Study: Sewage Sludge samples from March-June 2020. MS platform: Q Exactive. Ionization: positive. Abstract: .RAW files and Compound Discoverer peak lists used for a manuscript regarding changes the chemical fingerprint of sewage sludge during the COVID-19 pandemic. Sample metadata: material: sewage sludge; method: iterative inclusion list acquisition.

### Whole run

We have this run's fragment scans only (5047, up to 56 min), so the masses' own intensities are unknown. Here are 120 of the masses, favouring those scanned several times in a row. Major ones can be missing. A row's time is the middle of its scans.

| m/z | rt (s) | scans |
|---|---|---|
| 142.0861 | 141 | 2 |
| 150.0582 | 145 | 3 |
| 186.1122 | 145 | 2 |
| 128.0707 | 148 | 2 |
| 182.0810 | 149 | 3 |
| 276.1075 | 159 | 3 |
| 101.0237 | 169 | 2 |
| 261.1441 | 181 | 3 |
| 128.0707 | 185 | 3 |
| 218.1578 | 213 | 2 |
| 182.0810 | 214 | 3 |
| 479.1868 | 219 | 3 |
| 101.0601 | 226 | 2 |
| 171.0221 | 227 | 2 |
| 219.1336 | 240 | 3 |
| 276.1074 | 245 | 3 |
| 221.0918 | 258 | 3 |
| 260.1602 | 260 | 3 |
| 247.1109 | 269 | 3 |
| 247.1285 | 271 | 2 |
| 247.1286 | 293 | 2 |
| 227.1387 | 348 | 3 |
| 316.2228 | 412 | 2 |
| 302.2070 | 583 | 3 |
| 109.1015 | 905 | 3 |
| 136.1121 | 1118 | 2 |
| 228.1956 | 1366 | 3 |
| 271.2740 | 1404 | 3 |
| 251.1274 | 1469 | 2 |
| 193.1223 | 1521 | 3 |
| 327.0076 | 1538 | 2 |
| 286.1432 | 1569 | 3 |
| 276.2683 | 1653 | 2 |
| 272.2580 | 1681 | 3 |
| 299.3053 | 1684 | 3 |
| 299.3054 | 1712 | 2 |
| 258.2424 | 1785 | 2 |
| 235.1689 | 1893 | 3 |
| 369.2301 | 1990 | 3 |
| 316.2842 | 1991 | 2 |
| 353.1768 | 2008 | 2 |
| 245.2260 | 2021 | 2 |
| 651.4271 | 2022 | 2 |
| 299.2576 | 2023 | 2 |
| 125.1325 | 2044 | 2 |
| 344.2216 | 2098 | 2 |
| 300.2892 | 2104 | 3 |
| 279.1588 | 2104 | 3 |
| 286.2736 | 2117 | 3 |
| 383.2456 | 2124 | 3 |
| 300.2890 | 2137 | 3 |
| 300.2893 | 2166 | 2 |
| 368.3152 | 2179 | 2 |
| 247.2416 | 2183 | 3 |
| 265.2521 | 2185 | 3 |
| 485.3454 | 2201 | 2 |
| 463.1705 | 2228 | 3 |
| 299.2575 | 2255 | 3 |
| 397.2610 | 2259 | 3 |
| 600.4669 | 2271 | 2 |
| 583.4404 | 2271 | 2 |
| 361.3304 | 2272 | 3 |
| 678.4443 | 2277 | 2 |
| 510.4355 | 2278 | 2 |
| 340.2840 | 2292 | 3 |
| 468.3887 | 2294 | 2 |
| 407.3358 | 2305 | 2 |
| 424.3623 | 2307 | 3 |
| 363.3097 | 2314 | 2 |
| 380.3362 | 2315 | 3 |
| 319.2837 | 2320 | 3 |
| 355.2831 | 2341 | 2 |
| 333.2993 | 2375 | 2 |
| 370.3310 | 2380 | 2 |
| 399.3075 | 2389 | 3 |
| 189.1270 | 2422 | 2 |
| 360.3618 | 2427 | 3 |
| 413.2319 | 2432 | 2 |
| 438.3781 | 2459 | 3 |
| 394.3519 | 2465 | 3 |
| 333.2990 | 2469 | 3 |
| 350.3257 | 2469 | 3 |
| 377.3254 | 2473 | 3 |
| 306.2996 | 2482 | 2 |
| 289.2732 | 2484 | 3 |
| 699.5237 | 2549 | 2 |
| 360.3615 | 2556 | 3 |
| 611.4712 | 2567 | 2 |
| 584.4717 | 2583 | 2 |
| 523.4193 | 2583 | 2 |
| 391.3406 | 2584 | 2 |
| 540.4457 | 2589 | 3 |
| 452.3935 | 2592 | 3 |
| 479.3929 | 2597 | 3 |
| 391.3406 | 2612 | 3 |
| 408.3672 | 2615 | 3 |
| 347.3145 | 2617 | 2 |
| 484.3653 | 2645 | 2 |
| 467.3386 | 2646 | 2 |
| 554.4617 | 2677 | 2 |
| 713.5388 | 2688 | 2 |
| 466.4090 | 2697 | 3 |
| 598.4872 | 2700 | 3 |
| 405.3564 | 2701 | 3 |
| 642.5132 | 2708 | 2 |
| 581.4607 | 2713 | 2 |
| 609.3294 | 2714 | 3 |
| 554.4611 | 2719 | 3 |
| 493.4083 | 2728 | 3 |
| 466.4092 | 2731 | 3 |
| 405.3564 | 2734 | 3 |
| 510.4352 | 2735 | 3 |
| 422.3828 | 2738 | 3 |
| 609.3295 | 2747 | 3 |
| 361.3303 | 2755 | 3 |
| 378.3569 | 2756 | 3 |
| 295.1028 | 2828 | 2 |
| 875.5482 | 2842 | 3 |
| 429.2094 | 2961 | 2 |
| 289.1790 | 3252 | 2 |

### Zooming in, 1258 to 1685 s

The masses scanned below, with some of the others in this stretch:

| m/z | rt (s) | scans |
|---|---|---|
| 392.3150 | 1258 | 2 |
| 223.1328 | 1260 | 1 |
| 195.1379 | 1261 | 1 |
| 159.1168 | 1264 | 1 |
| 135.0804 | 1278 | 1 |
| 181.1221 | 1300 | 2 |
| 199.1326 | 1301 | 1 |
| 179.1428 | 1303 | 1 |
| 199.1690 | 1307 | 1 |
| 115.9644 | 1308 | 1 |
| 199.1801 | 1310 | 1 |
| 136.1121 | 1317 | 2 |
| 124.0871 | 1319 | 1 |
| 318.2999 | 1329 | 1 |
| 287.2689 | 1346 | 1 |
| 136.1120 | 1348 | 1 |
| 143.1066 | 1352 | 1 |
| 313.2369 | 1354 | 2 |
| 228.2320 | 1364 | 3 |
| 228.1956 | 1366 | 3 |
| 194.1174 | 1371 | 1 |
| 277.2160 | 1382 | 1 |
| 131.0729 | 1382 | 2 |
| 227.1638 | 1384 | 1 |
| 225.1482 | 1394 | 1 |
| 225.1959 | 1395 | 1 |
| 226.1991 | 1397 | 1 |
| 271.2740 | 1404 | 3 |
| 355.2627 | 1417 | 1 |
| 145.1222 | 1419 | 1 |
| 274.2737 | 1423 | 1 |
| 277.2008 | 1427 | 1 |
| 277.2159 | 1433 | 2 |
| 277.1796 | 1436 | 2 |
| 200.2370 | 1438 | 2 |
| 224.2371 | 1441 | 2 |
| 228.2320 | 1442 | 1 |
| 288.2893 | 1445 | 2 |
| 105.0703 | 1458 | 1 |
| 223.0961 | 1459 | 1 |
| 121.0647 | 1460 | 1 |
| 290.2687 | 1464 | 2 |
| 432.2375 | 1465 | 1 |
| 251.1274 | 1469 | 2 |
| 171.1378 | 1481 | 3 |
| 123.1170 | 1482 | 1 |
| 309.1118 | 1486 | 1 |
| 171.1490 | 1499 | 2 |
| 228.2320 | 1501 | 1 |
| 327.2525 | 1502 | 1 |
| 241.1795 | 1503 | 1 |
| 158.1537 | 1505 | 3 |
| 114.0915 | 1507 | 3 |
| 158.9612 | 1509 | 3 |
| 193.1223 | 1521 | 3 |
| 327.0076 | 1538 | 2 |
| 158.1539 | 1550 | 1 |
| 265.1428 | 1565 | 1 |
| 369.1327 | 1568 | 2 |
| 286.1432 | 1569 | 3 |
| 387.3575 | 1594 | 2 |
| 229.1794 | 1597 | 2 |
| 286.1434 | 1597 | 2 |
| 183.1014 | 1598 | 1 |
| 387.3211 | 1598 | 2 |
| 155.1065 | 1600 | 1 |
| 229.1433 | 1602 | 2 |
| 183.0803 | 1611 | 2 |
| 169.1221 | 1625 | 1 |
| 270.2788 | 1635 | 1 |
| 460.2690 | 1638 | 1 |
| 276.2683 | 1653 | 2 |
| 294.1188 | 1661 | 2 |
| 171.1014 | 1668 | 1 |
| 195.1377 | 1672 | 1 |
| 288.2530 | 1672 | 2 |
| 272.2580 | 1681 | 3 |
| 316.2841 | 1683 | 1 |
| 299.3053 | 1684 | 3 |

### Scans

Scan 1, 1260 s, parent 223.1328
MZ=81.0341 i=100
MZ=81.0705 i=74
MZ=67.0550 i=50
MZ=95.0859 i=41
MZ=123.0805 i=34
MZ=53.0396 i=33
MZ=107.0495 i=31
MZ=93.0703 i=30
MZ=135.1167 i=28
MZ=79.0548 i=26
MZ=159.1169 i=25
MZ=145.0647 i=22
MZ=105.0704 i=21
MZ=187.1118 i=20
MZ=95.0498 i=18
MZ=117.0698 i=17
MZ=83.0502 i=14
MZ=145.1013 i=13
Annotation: Ion formula C13H19O3+; adduct and structure open.
Peak formulas, by exact mass:
- 53.0396 C4H5+
- 67.0550 C5H7+
- 79.0548 C6H7+
- 81.0341 C5H5O+
- 81.0705 C6H9+
- 83.0502 C5H7O+
- 93.0703 C7H9+
- 95.0498 C6H7O+
- 95.0859 C7H11+
- 105.0704 C8H9+
- 107.0495 C7H7O+
- 117.0698 C9H9+
- 123.0805 C8H11O+
- 135.1167 C10H15+
- 145.0647 C10H9O+
- 145.1013 C11H13+
- 159.1169 C12H15+
- 187.1118 C13H15O+

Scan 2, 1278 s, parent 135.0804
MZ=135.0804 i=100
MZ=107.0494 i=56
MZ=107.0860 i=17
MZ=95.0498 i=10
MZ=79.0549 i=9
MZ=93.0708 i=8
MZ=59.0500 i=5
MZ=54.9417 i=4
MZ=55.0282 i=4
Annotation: Ion formula C9H11O+; adduct and structure open. Likely class: Phenol ethers.
Peak formulas, by exact mass:
- 59.0500 C3H7O+
- 79.0549 C6H7+
- 93.0708 C7H9+
- 95.0498 C6H7O+
- 107.0494 C7H7O+
- 107.0860 C8H11+
- 135.0804 C9H11O+ precursor

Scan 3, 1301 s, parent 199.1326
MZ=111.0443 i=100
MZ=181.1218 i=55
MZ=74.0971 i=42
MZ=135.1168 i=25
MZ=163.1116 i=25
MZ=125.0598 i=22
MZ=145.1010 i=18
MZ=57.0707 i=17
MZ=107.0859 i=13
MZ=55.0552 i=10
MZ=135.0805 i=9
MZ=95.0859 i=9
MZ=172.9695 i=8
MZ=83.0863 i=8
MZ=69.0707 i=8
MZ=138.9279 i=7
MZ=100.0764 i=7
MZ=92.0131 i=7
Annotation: C11H19O3+; most likely C11H18O3 as [M+H]+. No structure assigned.
Peak formulas, by exact mass:
- 55.0552 C4H7+
- 57.0707 C4H9+
- 69.0707 C5H9+
- 83.0863 C6H11+
- 95.0859 C7H11+
- 107.0859 C8H11+
- 111.0443 C6H7O2+
- 125.0598 C7H9O2+
- 135.0805 C9H11O+
- 135.1168 C10H15+
- 145.1010 C11H13+
- 163.1116 C11H15O+
- 181.1218 C11H17O2+

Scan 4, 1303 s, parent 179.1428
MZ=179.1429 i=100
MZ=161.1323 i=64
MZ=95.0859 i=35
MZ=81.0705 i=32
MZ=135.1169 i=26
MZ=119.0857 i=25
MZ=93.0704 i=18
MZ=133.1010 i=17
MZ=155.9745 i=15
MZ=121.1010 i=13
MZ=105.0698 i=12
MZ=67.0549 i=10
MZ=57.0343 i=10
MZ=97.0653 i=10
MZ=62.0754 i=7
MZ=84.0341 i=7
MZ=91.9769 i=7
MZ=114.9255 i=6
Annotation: Ion formula C12H19O+; adduct and structure open.
Peak formulas, by exact mass:
- 57.0343 C3H5O+
- 67.0549 C5H7+
- 81.0705 C6H9+
- 93.0704 C7H9+
- 95.0859 C7H11+
- 97.0653 C6H9O+
- 105.0698 C8H9+
- 119.0857 C9H11+
- 121.1010 C9H13+
- 133.1010 C10H13+
- 135.1169 C10H15+
- 161.1323 C12H17+
- 179.1429 C12H19O+ precursor

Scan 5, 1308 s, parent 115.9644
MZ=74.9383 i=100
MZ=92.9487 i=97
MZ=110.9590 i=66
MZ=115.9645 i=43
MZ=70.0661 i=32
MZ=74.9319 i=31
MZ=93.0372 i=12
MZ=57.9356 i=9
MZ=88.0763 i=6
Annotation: Likely inorganic or metal-containing ion.

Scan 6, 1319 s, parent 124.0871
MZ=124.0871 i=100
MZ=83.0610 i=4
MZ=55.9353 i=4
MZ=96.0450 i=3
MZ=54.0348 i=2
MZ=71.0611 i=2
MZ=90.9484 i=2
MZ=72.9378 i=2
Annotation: Likely inorganic or metal-containing ion. A better scan would help confirm this.

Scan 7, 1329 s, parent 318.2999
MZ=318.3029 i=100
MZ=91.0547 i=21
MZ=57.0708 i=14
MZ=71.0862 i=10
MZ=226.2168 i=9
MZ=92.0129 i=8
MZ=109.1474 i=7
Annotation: Ion formula C18H40NO3+; adduct and structure open.
Peak formulas, by exact mass:
- 57.0708 C4H9+
- 71.0862 C5H11+
- 91.0547 C7H7+
- 318.3029 C18H40NO3+ precursor
Structure candidates for C18H36O3 [M+NH4]+, most likely first:
- 10(S)-Hydroxyoctadecanoic acid, CCCCCCCCC(O)CCCCCCCCC(=O)O 28%
- 2-hydroxyoctadecanoate, CCCCCCCCCCCCCCCCC(O)C(=O)O 11%
- not listed 61%

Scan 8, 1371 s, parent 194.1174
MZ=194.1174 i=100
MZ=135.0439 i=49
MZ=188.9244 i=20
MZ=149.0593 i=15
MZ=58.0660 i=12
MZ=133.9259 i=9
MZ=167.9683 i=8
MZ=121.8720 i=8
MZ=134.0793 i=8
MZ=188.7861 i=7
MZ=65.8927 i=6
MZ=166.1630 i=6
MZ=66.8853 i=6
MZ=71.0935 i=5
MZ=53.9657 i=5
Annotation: Ion formula C11H16NO2+; adduct and structure open. A better scan would help confirm this.

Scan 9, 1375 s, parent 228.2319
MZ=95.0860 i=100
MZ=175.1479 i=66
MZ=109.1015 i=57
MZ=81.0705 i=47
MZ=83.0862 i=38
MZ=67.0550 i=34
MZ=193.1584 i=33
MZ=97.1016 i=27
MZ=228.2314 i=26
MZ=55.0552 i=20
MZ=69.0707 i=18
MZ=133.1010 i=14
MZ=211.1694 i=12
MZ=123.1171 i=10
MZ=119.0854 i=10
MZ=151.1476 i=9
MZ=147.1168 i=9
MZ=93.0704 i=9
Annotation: Ion formula C14H30NO+; adduct and structure open.
Peak formulas, by exact mass:
- 55.0552 C4H7+
- 67.0550 C5H7+
- 69.0707 C5H9+
- 81.0705 C6H9+
- 83.0862 C6H11+
- 93.0704 C7H9+
- 95.0860 C7H11+
- 97.1016 C7H13+
- 109.1015 C8H13+
- 123.1171 C9H15+
- 151.1476 C11H19+
- 228.2314 C14H30NO+ precursor

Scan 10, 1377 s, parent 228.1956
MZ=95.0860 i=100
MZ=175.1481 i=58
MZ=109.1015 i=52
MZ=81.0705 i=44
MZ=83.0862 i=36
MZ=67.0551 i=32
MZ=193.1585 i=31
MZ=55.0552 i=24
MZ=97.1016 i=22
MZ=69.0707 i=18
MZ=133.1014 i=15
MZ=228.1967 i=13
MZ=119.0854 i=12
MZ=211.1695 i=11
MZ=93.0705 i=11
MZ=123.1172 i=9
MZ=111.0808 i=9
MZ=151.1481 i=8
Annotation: Ion formula C13H26NO2+; adduct and structure open. Likely class: Fatty Acyls.
Peak formulas, by exact mass:
- 55.0552 C4H7+
- 67.0551 C5H7+
- 69.0707 C5H9+
- 81.0705 C6H9+
- 83.0862 C6H11+
- 93.0705 C7H9+
- 95.0860 C7H11+
- 97.1016 C7H13+
- 109.1015 C8H13+
- 111.0808 C7H11O+
- 119.0854 C9H11+
- 123.1172 C9H15+
- 133.1014 C10H13+
- 151.1481 C11H19+
- 175.1481 C13H19+
- 193.1585 C13H21O+
- 211.1695 C13H23O2+
- 228.1967 C13H26NO2+ precursor

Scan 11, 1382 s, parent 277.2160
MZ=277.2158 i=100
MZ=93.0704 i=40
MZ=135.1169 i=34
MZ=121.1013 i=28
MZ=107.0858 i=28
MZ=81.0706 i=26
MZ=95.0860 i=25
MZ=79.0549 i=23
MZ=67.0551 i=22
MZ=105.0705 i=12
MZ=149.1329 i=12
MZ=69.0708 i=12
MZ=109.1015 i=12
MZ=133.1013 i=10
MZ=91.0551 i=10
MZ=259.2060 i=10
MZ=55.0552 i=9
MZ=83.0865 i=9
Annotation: Ion formula C18H29O2+; adduct and structure open. Likely class: Fatty Acyls.
Peak formulas, by exact mass:
- 55.0552 C4H7+
- 67.0551 C5H7+
- 69.0708 C5H9+
- 79.0549 C6H7+
- 81.0706 C6H9+
- 83.0865 C6H11+
- 91.0551 C7H7+
- 93.0704 C7H9+
- 95.0860 C7H11+
- 105.0705 C8H9+
- 107.0858 C8H11+
- 109.1015 C8H13+
- 121.1013 C9H13+
- 133.1013 C10H13+
- 135.1169 C10H15+
- 149.1329 C11H17+
- 259.2060 C18H27O+
- 277.2158 C18H29O2+ precursor

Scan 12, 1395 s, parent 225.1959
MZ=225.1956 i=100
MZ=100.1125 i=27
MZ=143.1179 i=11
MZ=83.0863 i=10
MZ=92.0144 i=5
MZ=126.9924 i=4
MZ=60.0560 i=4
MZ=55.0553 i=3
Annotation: Dicyclohexylurea, O=C(NC1CCCCC1)NC1CCCCC1; C13H24N2O, [M+H]+. No standard was run. Likely class: Organic carbonic acids and derivatives.
Peak formulas, by exact mass:
- 55.0553 C4H7+
- 83.0863 C6H11+ (piece *C1CCCCC1)
- 100.1125 C6H14N+ (piece *NC1CCCCC1)
- 143.1179 C7H15N2O+ (piece *NC(=O)NC1CCCCC1)
- 225.1956 C13H25N2O+ precursor
Structure candidates for C13H24N2O [M+H]+, most likely first:
- Dicyclohexylurea, O=C(NC1CCCCC1)NC1CCCCC1 95%
- not listed 5%

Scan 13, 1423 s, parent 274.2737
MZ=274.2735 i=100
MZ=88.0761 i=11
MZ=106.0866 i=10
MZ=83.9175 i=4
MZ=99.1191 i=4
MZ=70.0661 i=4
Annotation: Ion formula C16H36NO2+; adduct and structure open.
Peak formulas, by exact mass:
- 70.0661 C4H8N+
- 88.0761 C4H10NO+
- 106.0866 C4H12NO2+
- 274.2735 C16H36NO2+ precursor

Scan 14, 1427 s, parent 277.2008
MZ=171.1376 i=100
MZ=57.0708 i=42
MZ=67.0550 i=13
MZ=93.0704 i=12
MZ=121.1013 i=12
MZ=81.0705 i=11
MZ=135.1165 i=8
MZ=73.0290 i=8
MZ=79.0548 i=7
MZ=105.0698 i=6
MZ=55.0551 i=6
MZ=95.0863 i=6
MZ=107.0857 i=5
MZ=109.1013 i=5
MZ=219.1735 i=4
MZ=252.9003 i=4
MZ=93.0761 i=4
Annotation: C14H29O5+; most likely C14H28O5 as [M+H]+. No structure assigned. Likely class: Fatty Acyls.
Peak formulas, by exact mass:
- 55.0551 C4H7+
- 57.0708 C4H9+
- 67.0550 C5H7+
- 73.0290 C3H5O2+
- 79.0548 C6H7+
- 81.0705 C6H9+
- 93.0704 C7H9+
- 95.0863 C7H11+
- 105.0698 C8H9+
- 107.0857 C8H11+
- 109.1013 C8H13+
- 121.1013 C9H13+
- 135.1165 C10H15+
- 171.1376 C10H19O2+

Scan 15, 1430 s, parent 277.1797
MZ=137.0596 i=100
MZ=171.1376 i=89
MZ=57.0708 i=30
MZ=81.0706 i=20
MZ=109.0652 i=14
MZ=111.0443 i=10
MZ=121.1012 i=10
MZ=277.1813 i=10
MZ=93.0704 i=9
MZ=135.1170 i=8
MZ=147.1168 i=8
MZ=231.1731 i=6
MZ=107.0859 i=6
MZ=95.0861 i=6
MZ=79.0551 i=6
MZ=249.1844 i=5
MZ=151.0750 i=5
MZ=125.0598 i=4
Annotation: Ion formula C17H25O3+; adduct and structure open.
Peak formulas, by exact mass:
- 57.0708 C4H9+
- 79.0551 C6H7+
- 81.0706 C6H9+
- 93.0704 C7H9+
- 95.0861 C7H11+
- 107.0859 C8H11+
- 109.0652 C7H9O+
- 111.0443 C6H7O2+
- 121.1012 C9H13+
- 125.0598 C7H9O2+
- 135.1170 C10H15+
- 137.0596 C8H9O2+
- 147.1168 C11H15+
- 151.0750 C9H11O2+
- 171.1376 C10H19O2+
- 277.1813 C17H25O3+ precursor

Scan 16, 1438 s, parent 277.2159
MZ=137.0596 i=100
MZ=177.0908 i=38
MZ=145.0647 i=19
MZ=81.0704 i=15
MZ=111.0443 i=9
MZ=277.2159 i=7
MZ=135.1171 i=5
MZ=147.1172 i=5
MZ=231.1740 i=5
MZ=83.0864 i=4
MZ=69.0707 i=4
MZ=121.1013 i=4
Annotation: Ion formula C18H29O2+; adduct and structure open.
Peak formulas, by exact mass:
- 69.0707 C5H9+
- 81.0704 C6H9+
- 83.0864 C6H11+
- 111.0443 C6H7O2+
- 121.1013 C9H13+
- 135.1171 C10H15+
- 137.0596 C8H9O2+
- 145.0647 C10H9O+
- 147.1172 C11H15+
- 177.0908 C11H13O2+
- 277.2159 C18H29O2+ precursor

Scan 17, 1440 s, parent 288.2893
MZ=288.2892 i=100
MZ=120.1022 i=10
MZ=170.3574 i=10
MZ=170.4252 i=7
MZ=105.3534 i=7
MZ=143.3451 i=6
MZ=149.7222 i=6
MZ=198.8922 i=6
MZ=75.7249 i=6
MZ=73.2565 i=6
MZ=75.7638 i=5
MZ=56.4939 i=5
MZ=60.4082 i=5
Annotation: Ion formula C17H38NO2+; adduct and structure open. A better scan would help confirm this.

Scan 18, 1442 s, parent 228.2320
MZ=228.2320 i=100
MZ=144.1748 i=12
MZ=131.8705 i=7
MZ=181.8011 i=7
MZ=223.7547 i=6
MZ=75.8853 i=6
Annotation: C14H30NO+; most likely C14H29NO as [M+H]+. No structure assigned.

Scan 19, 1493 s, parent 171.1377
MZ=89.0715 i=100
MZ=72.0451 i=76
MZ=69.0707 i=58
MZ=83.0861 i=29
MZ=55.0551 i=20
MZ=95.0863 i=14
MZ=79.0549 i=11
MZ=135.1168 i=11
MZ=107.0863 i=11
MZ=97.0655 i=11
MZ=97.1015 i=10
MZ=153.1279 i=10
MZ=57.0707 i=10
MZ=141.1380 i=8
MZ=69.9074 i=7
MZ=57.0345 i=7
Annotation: C10H19O2+; most likely C10H18O2 as [M+H]+. No structure assigned.
Peak formulas, by exact mass:
- 55.0551 C4H7+
- 57.0345 C3H5O+
- 57.0707 C4H9+
- 69.0707 C5H9+
- 79.0549 C6H7+
- 83.0861 C6H11+
- 95.0863 C7H11+
- 97.0655 C6H9O+
- 97.1015 C7H13+
- 107.0863 C8H11+
- 135.1168 C10H15+
- 153.1279 C10H17O+
Structure candidates for C10H18O2 [M+H]+, most likely first:
- 3-hexenyl butyrate, CCC=CCCOC(=O)CCC 24%
- delta-Decalactone, CCCCCC1CCCC(=O)O1 10%
- Citronellic acid, CC(C)=CCCC(C)CC(=O)O 6%
- 3Z-Hexenyl isobutyrate, CCC=CCCOC(=O)C(C)C 4%
- not listed 56%

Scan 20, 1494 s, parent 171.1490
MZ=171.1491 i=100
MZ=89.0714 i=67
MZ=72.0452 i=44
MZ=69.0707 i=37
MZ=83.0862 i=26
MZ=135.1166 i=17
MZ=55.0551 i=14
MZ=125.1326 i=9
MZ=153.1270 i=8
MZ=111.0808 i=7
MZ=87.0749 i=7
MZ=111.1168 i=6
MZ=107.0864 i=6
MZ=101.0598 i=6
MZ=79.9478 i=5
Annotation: Tentatively 3-Cyclohexyl-1,1-dimethylurea, CN(C)C(=O)NC1CCCCC1 (C9H18N2O, [M+H]+).
Peak formulas, by exact mass:
- 55.0551 C4H7+
- 69.0707 C5H9+
- 72.0452 C3H6NO+
- 83.0862 C6H11+
- 89.0714 C3H9N2O+
- 107.0864 C8H11+
- 111.0808 C7H11O+
- 111.1168 C8H15+
- 171.1491 C9H19N2O+ precursor
Structure candidates for C9H18N2O [M+H]+, most likely first:
- 3-Cyclohexyl-1,1-dimethylurea, CN(C)C(=O)NC1CCCCC1 60%
- not listed 40%

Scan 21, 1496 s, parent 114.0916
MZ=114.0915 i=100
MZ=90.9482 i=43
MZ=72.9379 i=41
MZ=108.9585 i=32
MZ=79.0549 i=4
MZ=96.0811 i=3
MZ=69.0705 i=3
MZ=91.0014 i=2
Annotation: Ion formula probably C6H12NO+. Much of the strong signal is not assigned to this ion.

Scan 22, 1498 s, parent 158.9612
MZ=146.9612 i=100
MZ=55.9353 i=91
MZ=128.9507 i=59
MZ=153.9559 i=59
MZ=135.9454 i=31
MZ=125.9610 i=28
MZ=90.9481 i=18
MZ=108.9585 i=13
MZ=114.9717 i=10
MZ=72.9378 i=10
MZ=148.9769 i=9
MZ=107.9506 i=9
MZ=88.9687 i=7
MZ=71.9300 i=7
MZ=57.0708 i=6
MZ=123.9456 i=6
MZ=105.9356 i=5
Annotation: Likely inorganic or metal-containing ion.

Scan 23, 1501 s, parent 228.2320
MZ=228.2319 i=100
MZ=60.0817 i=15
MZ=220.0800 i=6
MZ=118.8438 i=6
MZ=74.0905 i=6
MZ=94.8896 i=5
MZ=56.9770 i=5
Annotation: C14H30NO+; most likely C14H29NO as [M+H]+. No structure assigned.

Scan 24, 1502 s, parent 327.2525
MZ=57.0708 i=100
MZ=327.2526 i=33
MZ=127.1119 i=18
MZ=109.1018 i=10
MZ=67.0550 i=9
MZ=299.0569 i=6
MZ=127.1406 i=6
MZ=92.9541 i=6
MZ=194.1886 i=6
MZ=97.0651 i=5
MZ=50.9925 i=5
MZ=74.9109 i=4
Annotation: Ion formula probably C19H35O4+.
Peak formulas, by exact mass:
- 57.0708 C4H9+
- 67.0550 C5H7+
- 97.0651 C6H9O+
- 109.1018 C8H13+
- 127.1119 C8H15O+
- 327.2526 C19H35O4+ precursor

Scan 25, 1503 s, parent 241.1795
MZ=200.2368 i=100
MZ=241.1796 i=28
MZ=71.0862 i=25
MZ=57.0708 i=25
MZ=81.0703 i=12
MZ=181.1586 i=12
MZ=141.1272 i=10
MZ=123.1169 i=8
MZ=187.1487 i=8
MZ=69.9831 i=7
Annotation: Ion formula probably C14H25O3+. The call may need more than this one scan.

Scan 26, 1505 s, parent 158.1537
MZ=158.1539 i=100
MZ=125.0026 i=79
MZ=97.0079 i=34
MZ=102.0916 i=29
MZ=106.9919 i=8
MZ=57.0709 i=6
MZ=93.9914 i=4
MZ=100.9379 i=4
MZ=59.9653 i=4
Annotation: C9H20NO+; most likely C9H19NO as [M+H]+. No structure assigned.

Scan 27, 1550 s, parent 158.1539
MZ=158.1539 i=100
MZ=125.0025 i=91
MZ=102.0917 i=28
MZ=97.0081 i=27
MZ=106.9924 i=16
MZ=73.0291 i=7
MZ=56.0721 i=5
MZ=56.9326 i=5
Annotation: C9H20NO+; most likely C9H19NO as [M+H]+. No structure assigned.

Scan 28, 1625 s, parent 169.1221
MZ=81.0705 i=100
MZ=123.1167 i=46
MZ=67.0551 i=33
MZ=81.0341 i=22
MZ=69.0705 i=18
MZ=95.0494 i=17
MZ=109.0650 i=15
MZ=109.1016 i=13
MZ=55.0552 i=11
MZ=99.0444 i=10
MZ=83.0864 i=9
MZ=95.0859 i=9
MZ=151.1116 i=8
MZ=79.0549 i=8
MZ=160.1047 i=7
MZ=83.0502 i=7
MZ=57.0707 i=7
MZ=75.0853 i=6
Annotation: Ion formula probably C10H17O2+. The call may need more than this one scan.
Peak formulas, by exact mass:
- 55.0552 C4H7+
- 57.0707 C4H9+
- 67.0551 C5H7+
- 69.0705 C5H9+
- 79.0549 C6H7+
- 81.0341 C5H5O+
- 81.0705 C6H9+
- 83.0502 C5H7O+
- 83.0864 C6H11+
- 95.0494 C6H7O+
- 95.0859 C7H11+
- 99.0444 C5H7O2+
- 109.0650 C7H9O+
- 109.1016 C8H13+
- 123.1167 C9H15+
- 151.1116 C10H15O+

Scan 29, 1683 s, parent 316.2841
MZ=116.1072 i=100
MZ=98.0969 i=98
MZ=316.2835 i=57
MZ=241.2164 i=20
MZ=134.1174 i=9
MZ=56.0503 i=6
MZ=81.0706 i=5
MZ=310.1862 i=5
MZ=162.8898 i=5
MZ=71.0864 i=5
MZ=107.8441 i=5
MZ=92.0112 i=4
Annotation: Formula candidates: C18H38NO3+, score 0.82. If right, neutral C18H37NO3, [M+H]+. Assuming C18H38NO3+: fragments: 241.2164 C15H29O2+, 134.1174 C6H16NO2+, 116.1072 C6H14NO+, 98.0969 C6H12N+, 81.0706 C6H9+, 71.0864 C5H11+, 56.0503 C3H6N+. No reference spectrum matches.

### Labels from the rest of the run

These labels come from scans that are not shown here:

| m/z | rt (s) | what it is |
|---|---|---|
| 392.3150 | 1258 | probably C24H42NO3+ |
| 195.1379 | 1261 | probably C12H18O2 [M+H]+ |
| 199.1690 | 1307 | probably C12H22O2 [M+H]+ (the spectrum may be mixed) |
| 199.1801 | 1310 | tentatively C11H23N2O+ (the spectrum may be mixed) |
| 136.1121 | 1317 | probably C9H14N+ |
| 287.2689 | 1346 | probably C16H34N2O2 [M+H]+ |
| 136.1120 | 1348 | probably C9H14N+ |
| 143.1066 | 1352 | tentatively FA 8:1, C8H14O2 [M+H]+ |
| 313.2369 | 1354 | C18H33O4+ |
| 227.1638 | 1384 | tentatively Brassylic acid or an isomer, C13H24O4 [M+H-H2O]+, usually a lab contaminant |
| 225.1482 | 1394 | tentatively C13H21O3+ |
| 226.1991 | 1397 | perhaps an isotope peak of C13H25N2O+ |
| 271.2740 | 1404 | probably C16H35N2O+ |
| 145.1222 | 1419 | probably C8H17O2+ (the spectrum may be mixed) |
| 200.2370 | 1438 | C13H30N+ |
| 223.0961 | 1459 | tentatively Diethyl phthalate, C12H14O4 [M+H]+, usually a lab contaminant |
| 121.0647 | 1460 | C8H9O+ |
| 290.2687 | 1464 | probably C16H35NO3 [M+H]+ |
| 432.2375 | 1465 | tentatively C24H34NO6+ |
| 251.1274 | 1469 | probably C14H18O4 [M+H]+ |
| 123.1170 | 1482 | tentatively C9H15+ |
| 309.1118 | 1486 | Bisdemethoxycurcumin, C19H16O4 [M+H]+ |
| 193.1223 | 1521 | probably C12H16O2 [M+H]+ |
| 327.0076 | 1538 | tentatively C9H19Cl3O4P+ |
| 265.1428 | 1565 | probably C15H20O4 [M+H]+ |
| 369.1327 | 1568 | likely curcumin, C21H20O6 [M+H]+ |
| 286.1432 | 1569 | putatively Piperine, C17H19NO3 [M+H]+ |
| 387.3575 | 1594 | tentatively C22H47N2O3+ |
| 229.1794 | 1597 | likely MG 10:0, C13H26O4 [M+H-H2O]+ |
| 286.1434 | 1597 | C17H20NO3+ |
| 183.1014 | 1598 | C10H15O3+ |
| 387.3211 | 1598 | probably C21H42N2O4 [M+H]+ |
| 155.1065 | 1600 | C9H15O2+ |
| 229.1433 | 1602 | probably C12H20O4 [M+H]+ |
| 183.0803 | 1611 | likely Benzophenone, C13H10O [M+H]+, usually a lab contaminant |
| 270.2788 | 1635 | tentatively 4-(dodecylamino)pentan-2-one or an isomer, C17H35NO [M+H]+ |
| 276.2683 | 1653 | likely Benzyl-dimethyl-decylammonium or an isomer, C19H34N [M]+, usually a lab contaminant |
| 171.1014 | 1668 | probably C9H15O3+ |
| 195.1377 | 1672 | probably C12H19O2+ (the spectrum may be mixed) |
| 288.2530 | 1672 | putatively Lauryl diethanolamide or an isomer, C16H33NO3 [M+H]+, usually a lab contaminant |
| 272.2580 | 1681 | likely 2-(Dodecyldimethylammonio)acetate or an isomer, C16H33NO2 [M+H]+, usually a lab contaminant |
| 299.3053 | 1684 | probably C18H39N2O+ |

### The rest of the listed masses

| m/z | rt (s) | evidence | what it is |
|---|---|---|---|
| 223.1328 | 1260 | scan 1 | C13H19O3+ |
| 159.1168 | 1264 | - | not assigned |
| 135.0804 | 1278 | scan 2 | C9H11O+ |
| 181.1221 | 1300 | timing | probably [M+H-H2O]+ of the molecule that gives 199.1326 (C11H18O3) |
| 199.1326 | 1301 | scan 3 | probably C11H18O3 [M+H]+ |
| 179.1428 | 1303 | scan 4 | C12H19O+ |
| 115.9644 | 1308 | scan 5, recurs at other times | probably an inorganic or metal-containing ion (perhaps background, or a peak's tail) |
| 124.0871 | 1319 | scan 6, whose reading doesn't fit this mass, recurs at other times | not assigned (perhaps background, or a peak's tail) |
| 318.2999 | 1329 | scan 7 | C18H40NO3+ |
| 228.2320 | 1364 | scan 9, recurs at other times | C14H30NO+ (perhaps background, or a peak's tail) |
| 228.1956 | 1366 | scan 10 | C13H26NO2+ |
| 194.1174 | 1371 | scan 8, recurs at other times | probably C11H16NO2+ (perhaps background, or a peak's tail) |
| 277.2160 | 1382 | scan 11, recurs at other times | C18H29O2+ (perhaps background, or a peak's tail) |
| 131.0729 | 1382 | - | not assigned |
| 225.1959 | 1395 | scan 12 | Dicyclohexylurea, C13H24N2O [M+H]+, usually a lab contaminant |
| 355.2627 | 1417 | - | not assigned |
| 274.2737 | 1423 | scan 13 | C16H36NO2+ |
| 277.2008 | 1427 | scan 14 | probably C14H28O5 [M+H]+ |
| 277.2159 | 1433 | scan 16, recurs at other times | C18H29O2+ (perhaps background, or a peak's tail) |
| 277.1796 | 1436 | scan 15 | C17H25O3+ |
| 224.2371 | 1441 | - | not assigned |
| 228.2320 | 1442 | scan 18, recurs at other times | probably C14H29NO [M+H]+ (perhaps background, or a peak's tail) |
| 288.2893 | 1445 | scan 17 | probably C17H38NO2+ |
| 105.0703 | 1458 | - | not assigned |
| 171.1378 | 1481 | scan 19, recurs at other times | probably C10H18O2 [M+H]+ (perhaps background, or a peak's tail) |
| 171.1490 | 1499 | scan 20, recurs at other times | tentatively 3-Cyclohexyl-1,1-dimethylurea, C9H18N2O [M+H]+ (perhaps background, or a peak's tail) |
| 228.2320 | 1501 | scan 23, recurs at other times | probably C14H29NO [M+H]+ (perhaps background, or a peak's tail) |
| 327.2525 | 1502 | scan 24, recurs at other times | tentatively C19H35O4+ (perhaps background, or a peak's tail) |
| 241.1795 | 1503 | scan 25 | tentatively C14H25O3+ |
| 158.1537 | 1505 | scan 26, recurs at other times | probably C9H19NO [M+H]+ (perhaps background, or a peak's tail) |
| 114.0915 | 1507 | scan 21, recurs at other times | tentatively C6H12NO+ (the spectrum may be mixed) (perhaps background, or a peak's tail) |
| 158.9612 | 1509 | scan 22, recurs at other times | probably an inorganic or metal-containing ion (perhaps background, or a peak's tail) |
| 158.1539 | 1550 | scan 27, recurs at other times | probably C9H19NO [M+H]+ (perhaps background, or a peak's tail) |
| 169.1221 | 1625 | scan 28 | tentatively C10H17O2+ |
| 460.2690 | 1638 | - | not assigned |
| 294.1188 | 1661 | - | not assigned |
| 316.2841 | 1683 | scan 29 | not assigned |

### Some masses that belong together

- At 1301 s, 2 masses probably come from one molecule, C11H18O3: 199.1326 [M+H]+ and 181.1221 [M+H-H2O]+.